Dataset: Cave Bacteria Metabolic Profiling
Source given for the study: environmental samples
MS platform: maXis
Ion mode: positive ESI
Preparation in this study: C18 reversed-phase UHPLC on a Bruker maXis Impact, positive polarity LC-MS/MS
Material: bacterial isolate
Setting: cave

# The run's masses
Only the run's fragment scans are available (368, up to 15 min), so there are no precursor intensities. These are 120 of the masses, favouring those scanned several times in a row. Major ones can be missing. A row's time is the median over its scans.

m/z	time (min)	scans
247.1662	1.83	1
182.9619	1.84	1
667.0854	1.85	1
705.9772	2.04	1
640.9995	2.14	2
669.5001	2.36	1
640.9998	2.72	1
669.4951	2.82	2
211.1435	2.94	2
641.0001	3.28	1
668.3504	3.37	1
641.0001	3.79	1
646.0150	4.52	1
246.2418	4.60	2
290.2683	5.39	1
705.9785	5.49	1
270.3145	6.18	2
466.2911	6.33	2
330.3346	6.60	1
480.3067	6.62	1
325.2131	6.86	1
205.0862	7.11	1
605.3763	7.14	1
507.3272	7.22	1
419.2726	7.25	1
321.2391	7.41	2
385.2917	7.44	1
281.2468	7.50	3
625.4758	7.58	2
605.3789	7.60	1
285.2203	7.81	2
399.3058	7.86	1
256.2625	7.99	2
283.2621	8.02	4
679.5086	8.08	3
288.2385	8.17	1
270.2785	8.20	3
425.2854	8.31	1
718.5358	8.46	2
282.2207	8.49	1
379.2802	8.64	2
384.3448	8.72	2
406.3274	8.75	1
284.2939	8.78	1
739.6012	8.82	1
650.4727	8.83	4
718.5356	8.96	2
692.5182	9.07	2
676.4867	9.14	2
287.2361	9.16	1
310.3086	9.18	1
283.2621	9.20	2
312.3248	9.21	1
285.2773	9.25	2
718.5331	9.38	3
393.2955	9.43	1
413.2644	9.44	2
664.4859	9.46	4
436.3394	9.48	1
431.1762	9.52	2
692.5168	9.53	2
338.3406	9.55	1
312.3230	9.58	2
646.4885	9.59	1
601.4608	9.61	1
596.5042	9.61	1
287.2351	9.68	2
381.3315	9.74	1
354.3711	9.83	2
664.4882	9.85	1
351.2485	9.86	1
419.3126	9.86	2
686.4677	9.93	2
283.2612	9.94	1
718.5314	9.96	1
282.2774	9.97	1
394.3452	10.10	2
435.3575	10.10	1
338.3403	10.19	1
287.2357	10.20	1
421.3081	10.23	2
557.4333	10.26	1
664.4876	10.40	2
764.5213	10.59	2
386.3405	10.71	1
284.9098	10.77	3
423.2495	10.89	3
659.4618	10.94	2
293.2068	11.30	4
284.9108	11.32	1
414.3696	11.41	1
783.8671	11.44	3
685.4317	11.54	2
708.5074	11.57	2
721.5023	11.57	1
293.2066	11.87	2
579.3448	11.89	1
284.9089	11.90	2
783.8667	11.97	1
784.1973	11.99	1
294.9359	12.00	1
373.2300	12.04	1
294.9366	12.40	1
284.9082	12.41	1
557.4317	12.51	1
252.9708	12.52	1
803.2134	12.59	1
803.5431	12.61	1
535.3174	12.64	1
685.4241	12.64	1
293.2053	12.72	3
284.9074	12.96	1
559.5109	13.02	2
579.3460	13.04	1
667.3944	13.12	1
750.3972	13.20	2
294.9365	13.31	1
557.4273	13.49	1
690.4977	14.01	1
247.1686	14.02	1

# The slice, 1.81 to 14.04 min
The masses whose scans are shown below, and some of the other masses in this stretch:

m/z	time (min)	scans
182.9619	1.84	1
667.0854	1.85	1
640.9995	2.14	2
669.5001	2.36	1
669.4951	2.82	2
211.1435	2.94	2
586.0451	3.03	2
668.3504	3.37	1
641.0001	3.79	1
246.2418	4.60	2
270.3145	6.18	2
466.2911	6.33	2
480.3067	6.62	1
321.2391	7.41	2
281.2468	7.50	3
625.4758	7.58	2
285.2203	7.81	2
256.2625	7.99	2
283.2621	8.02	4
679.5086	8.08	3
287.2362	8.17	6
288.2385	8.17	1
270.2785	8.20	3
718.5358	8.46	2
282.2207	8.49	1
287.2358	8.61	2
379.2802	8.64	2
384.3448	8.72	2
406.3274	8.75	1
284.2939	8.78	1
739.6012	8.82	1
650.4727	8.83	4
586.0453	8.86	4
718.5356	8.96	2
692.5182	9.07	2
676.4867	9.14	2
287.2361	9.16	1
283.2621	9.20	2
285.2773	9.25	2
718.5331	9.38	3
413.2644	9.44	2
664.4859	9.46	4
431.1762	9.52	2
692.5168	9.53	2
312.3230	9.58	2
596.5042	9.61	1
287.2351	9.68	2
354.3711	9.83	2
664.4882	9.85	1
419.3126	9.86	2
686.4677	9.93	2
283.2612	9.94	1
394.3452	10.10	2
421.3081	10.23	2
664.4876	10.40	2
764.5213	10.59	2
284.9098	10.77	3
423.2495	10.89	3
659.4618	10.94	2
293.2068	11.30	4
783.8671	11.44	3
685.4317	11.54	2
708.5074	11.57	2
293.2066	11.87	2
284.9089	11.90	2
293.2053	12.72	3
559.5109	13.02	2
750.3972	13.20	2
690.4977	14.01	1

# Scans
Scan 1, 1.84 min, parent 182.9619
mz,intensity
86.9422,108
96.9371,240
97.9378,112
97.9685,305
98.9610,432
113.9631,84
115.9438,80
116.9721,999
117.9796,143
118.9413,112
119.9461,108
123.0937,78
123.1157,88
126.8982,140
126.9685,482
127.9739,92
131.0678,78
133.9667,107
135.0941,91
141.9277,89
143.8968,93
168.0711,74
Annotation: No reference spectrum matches. Formula: undetermined. Losses from the precursor: C4H8 to 126.8982.

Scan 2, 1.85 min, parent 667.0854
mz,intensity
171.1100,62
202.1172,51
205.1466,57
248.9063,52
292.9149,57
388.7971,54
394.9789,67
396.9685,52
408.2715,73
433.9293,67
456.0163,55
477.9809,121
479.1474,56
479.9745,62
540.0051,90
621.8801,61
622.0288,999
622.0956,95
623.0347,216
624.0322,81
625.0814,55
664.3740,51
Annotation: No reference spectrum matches. Formula: undetermined. Losses from the precursor: C2H7N to 622.0288.

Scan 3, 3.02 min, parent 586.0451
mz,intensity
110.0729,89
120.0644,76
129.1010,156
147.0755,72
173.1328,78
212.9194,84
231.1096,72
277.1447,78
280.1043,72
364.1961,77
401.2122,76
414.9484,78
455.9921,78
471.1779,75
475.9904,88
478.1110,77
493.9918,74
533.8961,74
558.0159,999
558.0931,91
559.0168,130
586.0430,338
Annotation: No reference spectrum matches. Formula: undetermined. Losses from the precursor: C2H4 to 558.0159. Fragments with one fitting formula: 120.0644 C4H10NO3+.

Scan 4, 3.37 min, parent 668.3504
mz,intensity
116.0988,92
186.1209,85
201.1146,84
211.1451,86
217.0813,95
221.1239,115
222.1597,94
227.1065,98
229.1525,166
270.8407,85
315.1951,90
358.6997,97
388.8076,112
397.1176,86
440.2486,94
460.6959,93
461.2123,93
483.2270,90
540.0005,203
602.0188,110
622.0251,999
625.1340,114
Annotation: Tentative composition C31H50N5O11+. This ion alone may not settle the call. Some main peaks are unassigned, so the spectrum may be mixed.

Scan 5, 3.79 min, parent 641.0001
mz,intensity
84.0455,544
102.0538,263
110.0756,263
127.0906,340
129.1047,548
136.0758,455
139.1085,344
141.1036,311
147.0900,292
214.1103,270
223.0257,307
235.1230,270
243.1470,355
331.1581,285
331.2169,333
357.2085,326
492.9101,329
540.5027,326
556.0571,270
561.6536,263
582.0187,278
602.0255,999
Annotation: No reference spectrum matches. Formula: undetermined. Fragments with one fitting formula: 102.0538 C4H8NO2+, 84.0455 C4H6NO+. Possible markers: 84.0455 (glutamate or glutamine fragment).

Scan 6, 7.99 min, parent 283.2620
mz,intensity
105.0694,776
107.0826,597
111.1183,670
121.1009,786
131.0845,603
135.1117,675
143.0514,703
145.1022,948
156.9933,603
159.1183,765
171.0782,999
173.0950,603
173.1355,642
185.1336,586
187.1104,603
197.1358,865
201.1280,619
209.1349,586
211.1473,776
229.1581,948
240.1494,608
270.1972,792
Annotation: The ion is C18H35O2+. This scan alone may not settle the call. Some main peaks are unassigned, so the spectrum may be mixed.

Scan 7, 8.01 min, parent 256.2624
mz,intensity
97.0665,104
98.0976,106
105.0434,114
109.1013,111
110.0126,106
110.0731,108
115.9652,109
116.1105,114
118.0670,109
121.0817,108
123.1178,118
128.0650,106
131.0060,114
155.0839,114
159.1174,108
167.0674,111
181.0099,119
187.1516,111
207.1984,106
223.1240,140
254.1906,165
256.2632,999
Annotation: Tentative composition C16H34NO+. This scan alone may not settle the call. Some main peaks are unassigned, so the spectrum may be mixed.

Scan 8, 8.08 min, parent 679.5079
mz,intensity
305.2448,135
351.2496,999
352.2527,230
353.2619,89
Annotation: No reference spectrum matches. Tentative formulas, best first: C40H72O6P+, score 0.09.

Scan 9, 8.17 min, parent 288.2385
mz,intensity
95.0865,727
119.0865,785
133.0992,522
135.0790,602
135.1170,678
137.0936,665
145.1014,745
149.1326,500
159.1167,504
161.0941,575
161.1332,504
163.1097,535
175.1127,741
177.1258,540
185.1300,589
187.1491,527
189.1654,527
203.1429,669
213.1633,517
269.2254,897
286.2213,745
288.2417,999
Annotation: Tentative composition C20H31O+. The selected precursor is its M+1 isotope peak. (p = 0.80)

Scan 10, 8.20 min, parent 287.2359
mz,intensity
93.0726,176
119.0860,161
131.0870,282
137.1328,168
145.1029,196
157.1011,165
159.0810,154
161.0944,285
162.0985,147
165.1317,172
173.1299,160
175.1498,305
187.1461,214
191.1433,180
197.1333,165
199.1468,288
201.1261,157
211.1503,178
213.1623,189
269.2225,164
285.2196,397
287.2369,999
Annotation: The ion is C20H31O+. (p = 0.99).
Peaks: 119.0860 C9H11+ (C11H20O lost) | 131.0870 C10H11+ (C10H20O lost) | 137.1328 C10H17+ (C10H14O lost) | 145.1029 C11H13+ (C9H18O lost) | 157.1011 C12H13+ (C8H18O lost) | 159.0810 C11H11O+ (C9H20 lost) | 161.0944 C11H13O+ (C9H18 lost) | 175.1498 C13H19+ (C7H12O lost) | 187.1461 C14H19+ (C6H12O lost) | 191.1433 C13H19O+ (C7H12 lost) | 199.1468 C15H19+ (C5H12O lost) | 201.1261 C14H17O+ (C6H14 lost) | 213.1623 C16H21+ (C4H10O lost) | 287.2369 C20H31O+ precursor

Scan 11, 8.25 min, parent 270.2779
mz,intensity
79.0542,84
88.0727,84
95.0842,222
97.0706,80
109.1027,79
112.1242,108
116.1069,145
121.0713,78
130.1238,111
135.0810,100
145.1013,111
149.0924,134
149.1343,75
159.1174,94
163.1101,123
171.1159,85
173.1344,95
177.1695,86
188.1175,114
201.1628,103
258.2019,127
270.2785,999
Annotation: The ion is C17H36NO+. This scan alone may not settle the call.

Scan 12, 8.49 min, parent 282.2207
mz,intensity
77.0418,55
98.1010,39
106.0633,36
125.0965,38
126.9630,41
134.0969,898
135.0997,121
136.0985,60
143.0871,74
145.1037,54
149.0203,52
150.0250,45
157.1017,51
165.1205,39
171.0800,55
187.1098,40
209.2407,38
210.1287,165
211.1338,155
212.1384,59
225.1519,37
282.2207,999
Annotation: Likely DBDPA, CC(C)(C)c1ccc(Nc2ccc(C(C)(C)C)cc2)cc1 or a close isomer (C20H27N, [M+H]+). (p = 0.75).
Peaks: 106.0633 C7H8N+ (C13H20 lost) | 134.0969 C9H12N+ (C11H16 lost) | 143.0871 C11H11+ (C9H17N lost) | 157.1017 C12H13+ (C8H15N lost) | 210.1287 C15H16N+ (C5H12 lost) | 282.2207 C20H28N+ precursor
Ranked candidates for C20H27N [M+H]+: DBDPA, CC(C)(C)c1ccc(Nc2ccc(C(C)(C)C)cc2)cc1, p=0.43 | N-phenyl-4-(2,4,4-trimethylpentan-2-yl)aniline, CC(C)(C)CC(C)(C)c1ccc(Nc2ccccc2)cc1, p=0.22 | not listed, p=0.35

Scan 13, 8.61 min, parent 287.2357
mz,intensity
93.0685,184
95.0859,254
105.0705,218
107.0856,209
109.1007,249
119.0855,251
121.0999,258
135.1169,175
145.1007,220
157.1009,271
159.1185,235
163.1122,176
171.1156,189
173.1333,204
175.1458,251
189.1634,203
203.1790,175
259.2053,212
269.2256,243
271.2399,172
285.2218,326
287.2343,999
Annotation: The ion is C20H31O+. (p = 1.00).
Peaks: 93.0685 C7H9+ (C13H22O lost) | 95.0859 C7H11+ (C13H20O lost) | 105.0705 C8H9+ (C12H22O lost) | 107.0856 C8H11+ (C12H20O lost) | 109.1007 C8H13+ (C12H18O lost) | 119.0855 C9H11+ (C11H20O lost) | 121.0999 C9H13+ (C11H18O lost) | 135.1169 C10H15+ (C10H16O lost) | 145.1007 C11H13+ (C9H18O lost) | 157.1009 C12H13+ (C8H18O lost) | 159.1185 C12H15+ (C8H16O lost) | 163.1122 C11H15O+ (C9H16 lost) | 171.1156 C13H15+ (C7H16O lost) | 173.1333 C13H17+ (C7H14O lost) | 189.1634 C14H21+ (C6H10O lost) | 203.1790 C15H23+ (C5H8O lost) | 259.2053 C18H27O+ (C2H4 lost) | 269.2256 C20H29+ (H2O lost) | 287.2343 C20H31O+ precursor

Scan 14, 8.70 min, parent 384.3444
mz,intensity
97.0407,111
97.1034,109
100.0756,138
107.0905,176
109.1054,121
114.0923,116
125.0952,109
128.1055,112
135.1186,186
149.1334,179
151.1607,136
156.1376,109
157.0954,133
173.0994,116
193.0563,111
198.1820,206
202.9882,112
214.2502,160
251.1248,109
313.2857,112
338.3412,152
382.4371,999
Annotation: Tentative composition C23H46NO3+. This scan alone may not settle the call. Some main peaks are unassigned, so the spectrum may be mixed.

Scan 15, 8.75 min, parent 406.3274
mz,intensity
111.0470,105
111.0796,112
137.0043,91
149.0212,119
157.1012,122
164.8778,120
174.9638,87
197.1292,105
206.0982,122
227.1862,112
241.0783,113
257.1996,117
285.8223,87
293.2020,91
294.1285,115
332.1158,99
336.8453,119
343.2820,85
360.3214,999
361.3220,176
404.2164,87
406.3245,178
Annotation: Tentative composition C25H44NO3+. This scan alone may not settle the call.

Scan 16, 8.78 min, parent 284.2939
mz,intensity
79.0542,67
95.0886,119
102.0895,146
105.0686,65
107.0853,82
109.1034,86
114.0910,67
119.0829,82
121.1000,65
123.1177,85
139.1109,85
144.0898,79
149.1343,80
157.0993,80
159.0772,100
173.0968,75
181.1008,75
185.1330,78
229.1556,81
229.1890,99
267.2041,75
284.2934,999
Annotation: Tentative composition C18H38NO+. This scan alone may not settle the call.

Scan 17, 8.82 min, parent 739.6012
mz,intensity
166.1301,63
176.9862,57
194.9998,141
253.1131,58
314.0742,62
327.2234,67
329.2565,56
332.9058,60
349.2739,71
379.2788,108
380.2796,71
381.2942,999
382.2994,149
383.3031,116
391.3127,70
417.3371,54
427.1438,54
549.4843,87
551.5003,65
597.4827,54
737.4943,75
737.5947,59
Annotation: Tentative composition C42H84NaO8+. This scan alone may not settle the call. (p = 0.83).
Peaks: 379.2788 C21H40NaO4+ | 381.2942 C21H42NaO4+ | 549.4843 C33H66NaO4+ (C9H18O4 lost)

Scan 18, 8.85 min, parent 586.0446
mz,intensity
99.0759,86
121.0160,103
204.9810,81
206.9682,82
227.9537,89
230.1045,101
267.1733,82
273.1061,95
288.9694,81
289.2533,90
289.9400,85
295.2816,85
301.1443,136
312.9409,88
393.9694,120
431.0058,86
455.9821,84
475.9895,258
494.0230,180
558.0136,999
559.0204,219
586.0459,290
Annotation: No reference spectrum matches. Tentative formulas, best first: C15H23N3NaO16P2+, score 0.20. Losses from the precursor: C2H4 to 558.0136.

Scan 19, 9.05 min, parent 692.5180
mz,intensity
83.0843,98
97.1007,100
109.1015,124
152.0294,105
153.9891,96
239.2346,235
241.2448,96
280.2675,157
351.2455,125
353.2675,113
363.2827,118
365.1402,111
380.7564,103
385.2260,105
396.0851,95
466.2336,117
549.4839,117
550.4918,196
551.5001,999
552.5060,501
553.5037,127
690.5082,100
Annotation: C37H75NO8P+; most likely C37H74NO8P as [M+H]+. No structure assigned. (p = 0.90). Class: Glycerophospholipids.
Peaks: 83.0843 C6H11+ | 97.1007 C7H13+ | 109.1015 C8H13+ | 153.9891 C2H5NO5P+ | 239.2346 C16H31O+ | 353.2675 C21H37O4+ | 550.4918 C31H69NO4P+ (C6H6O4 lost) | 551.5001 C35H67O4+ (C2H8NO4P lost)

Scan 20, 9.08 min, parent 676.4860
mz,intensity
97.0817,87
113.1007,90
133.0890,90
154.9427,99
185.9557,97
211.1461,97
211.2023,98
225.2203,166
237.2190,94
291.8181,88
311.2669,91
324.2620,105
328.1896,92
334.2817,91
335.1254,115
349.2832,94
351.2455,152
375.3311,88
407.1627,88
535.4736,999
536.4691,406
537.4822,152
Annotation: Probably PE 31:1, C36H70NO8P, as [M+H]+. (p = 0.75).
Peaks: 225.2203 C15H29O+ | 237.2190 C16H29O+ | 535.4736 C34H63O4+ (C2H8NO4P lost) | 536.4691 C33H62NO4+ (C3H9O4P lost)

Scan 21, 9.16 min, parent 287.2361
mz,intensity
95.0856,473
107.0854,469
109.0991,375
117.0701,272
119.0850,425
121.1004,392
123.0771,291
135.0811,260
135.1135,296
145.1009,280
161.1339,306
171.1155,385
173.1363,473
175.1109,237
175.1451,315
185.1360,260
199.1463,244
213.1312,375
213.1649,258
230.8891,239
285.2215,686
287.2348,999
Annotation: The ion is C20H31O+.

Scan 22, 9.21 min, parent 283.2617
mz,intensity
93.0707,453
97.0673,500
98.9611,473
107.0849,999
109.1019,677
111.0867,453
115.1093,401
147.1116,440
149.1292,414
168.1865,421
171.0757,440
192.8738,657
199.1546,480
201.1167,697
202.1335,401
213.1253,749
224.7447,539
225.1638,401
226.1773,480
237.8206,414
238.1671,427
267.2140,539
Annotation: Tentative composition C18H35O2+. Some main peaks are unassigned, so the spectrum may be mixed.

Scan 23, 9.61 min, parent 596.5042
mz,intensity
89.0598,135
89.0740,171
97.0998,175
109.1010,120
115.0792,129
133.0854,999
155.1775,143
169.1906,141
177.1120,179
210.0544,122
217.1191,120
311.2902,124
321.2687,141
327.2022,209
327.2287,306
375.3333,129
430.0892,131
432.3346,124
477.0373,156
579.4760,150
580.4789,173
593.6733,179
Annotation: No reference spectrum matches. Formula: undetermined. Losses from the precursor: NH3 to 579.4760. Fragments with one fitting formula: 97.0998 C7H13+, 89.0598 C4H9O2+.

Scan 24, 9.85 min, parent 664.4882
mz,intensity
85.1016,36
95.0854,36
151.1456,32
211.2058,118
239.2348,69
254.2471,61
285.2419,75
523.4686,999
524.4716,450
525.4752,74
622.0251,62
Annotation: Fragments are those of a phosphatidylethanolamine. Mass fits PE 30:0, C35H70NO8P, as [M+H]+.
Peaks: 211.2058 C14H27O+ | 239.2348 C16H31O+ | 254.2471 C16H32NO+ | 285.2419 C17H33O3+ | 523.4686 C33H63O4+ (C2H8NO4P lost)

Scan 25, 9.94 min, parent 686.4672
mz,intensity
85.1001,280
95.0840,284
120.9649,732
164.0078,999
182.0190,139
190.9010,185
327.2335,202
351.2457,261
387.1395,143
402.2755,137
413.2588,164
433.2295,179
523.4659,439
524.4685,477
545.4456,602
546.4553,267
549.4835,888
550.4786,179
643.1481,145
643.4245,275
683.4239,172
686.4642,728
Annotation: Comes out with scan 24, and together they fit one molecule, C35H70NO8P, as [M+H]+ there and [M+Na]+ here. From this scan alone: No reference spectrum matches. Formula: undetermined. Losses from the precursor: C2H8NO4P to 545.4456. Fragments with one fitting formula: 85.1001 C6H13+.

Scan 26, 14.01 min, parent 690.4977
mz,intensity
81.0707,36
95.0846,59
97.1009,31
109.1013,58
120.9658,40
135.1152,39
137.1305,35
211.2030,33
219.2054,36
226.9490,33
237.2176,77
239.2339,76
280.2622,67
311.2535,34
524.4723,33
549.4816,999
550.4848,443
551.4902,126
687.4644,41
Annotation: C37H73NO8P+; most likely C37H72NO8P as [M+H]+. No structure assigned. (p = 0.94).
Peaks: 95.0846 C7H11+ | 109.1013 C8H13+ | 280.2622 C18H34NO+

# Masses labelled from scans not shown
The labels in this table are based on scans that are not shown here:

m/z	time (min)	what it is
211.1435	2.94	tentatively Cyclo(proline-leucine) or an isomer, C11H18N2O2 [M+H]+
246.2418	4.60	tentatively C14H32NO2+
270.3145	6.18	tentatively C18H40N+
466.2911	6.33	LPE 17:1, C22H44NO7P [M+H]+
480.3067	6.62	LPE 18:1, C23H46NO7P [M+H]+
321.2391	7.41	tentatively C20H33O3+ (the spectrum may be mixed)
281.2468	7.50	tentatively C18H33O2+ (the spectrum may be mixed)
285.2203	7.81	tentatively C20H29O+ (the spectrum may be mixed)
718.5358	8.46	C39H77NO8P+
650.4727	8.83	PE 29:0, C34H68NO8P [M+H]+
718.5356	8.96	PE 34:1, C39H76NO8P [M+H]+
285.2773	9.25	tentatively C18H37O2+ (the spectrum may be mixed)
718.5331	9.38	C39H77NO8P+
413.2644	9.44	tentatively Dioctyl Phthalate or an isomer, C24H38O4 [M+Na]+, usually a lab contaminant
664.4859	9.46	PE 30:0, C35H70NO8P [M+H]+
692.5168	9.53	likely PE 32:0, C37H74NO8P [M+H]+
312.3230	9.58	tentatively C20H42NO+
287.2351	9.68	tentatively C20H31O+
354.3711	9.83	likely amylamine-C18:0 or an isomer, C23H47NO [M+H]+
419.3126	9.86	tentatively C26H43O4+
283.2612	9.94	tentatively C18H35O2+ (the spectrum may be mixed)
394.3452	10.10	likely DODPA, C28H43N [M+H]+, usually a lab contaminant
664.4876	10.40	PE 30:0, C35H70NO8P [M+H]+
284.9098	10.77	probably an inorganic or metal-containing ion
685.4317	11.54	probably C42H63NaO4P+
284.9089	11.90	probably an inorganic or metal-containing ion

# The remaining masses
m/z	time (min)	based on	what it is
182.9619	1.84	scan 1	no label
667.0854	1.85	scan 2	no label
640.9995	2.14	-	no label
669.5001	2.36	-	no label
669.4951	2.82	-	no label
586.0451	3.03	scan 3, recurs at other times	no label (perhaps background, or a peak's tail)
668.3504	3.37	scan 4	tentatively C31H50N5O11+ (the spectrum may be mixed)
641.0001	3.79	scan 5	no label
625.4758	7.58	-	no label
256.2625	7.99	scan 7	tentatively C16H34NO+ (the spectrum may be mixed)
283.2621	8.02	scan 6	probably C18H35O2+ (the spectrum may be mixed)
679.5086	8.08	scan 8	no label
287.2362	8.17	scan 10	C20H31O+
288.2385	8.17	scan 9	perhaps an isotope peak of C20H31O+
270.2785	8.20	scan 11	probably C17H36NO+
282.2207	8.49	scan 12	likely DBDPA or an isomer, C20H27N [M+H]+, usually a lab contaminant
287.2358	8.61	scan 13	C20H31O+
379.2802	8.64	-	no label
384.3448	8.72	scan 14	tentatively C23H46NO3+ (the spectrum may be mixed)
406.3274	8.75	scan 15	tentatively C25H44NO3+
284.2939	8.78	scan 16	tentatively C18H38NO+
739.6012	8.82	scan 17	tentatively C42H84NaO8+
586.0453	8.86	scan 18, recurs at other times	no label (perhaps background, or a peak's tail)
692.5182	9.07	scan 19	probably C37H74NO8P [M+H]+
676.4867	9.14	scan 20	likely PE 31:1, C36H70NO8P [M+H]+
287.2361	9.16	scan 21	probably C20H31O+
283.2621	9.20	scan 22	tentatively C18H35O2+ (the spectrum may be mixed)
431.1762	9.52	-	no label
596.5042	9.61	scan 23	no label
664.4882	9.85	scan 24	PE 30:0, C35H70NO8P [M+H]+
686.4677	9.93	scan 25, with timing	probably [M+Na]+ of the molecule that gives 664.4882 (PE 30:0)
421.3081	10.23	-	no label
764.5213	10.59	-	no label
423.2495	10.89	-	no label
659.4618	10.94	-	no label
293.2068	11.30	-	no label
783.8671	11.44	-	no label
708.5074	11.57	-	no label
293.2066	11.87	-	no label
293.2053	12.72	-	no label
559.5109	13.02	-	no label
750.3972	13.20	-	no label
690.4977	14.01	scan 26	probably C37H72NO8P [M+H]+

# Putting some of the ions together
- At 9.85 min, 2 masses probably come from one molecule, PE 30:0 (C35H70NO8P): 664.4882 [M+H]+ and 686.4677 [M+Na]+.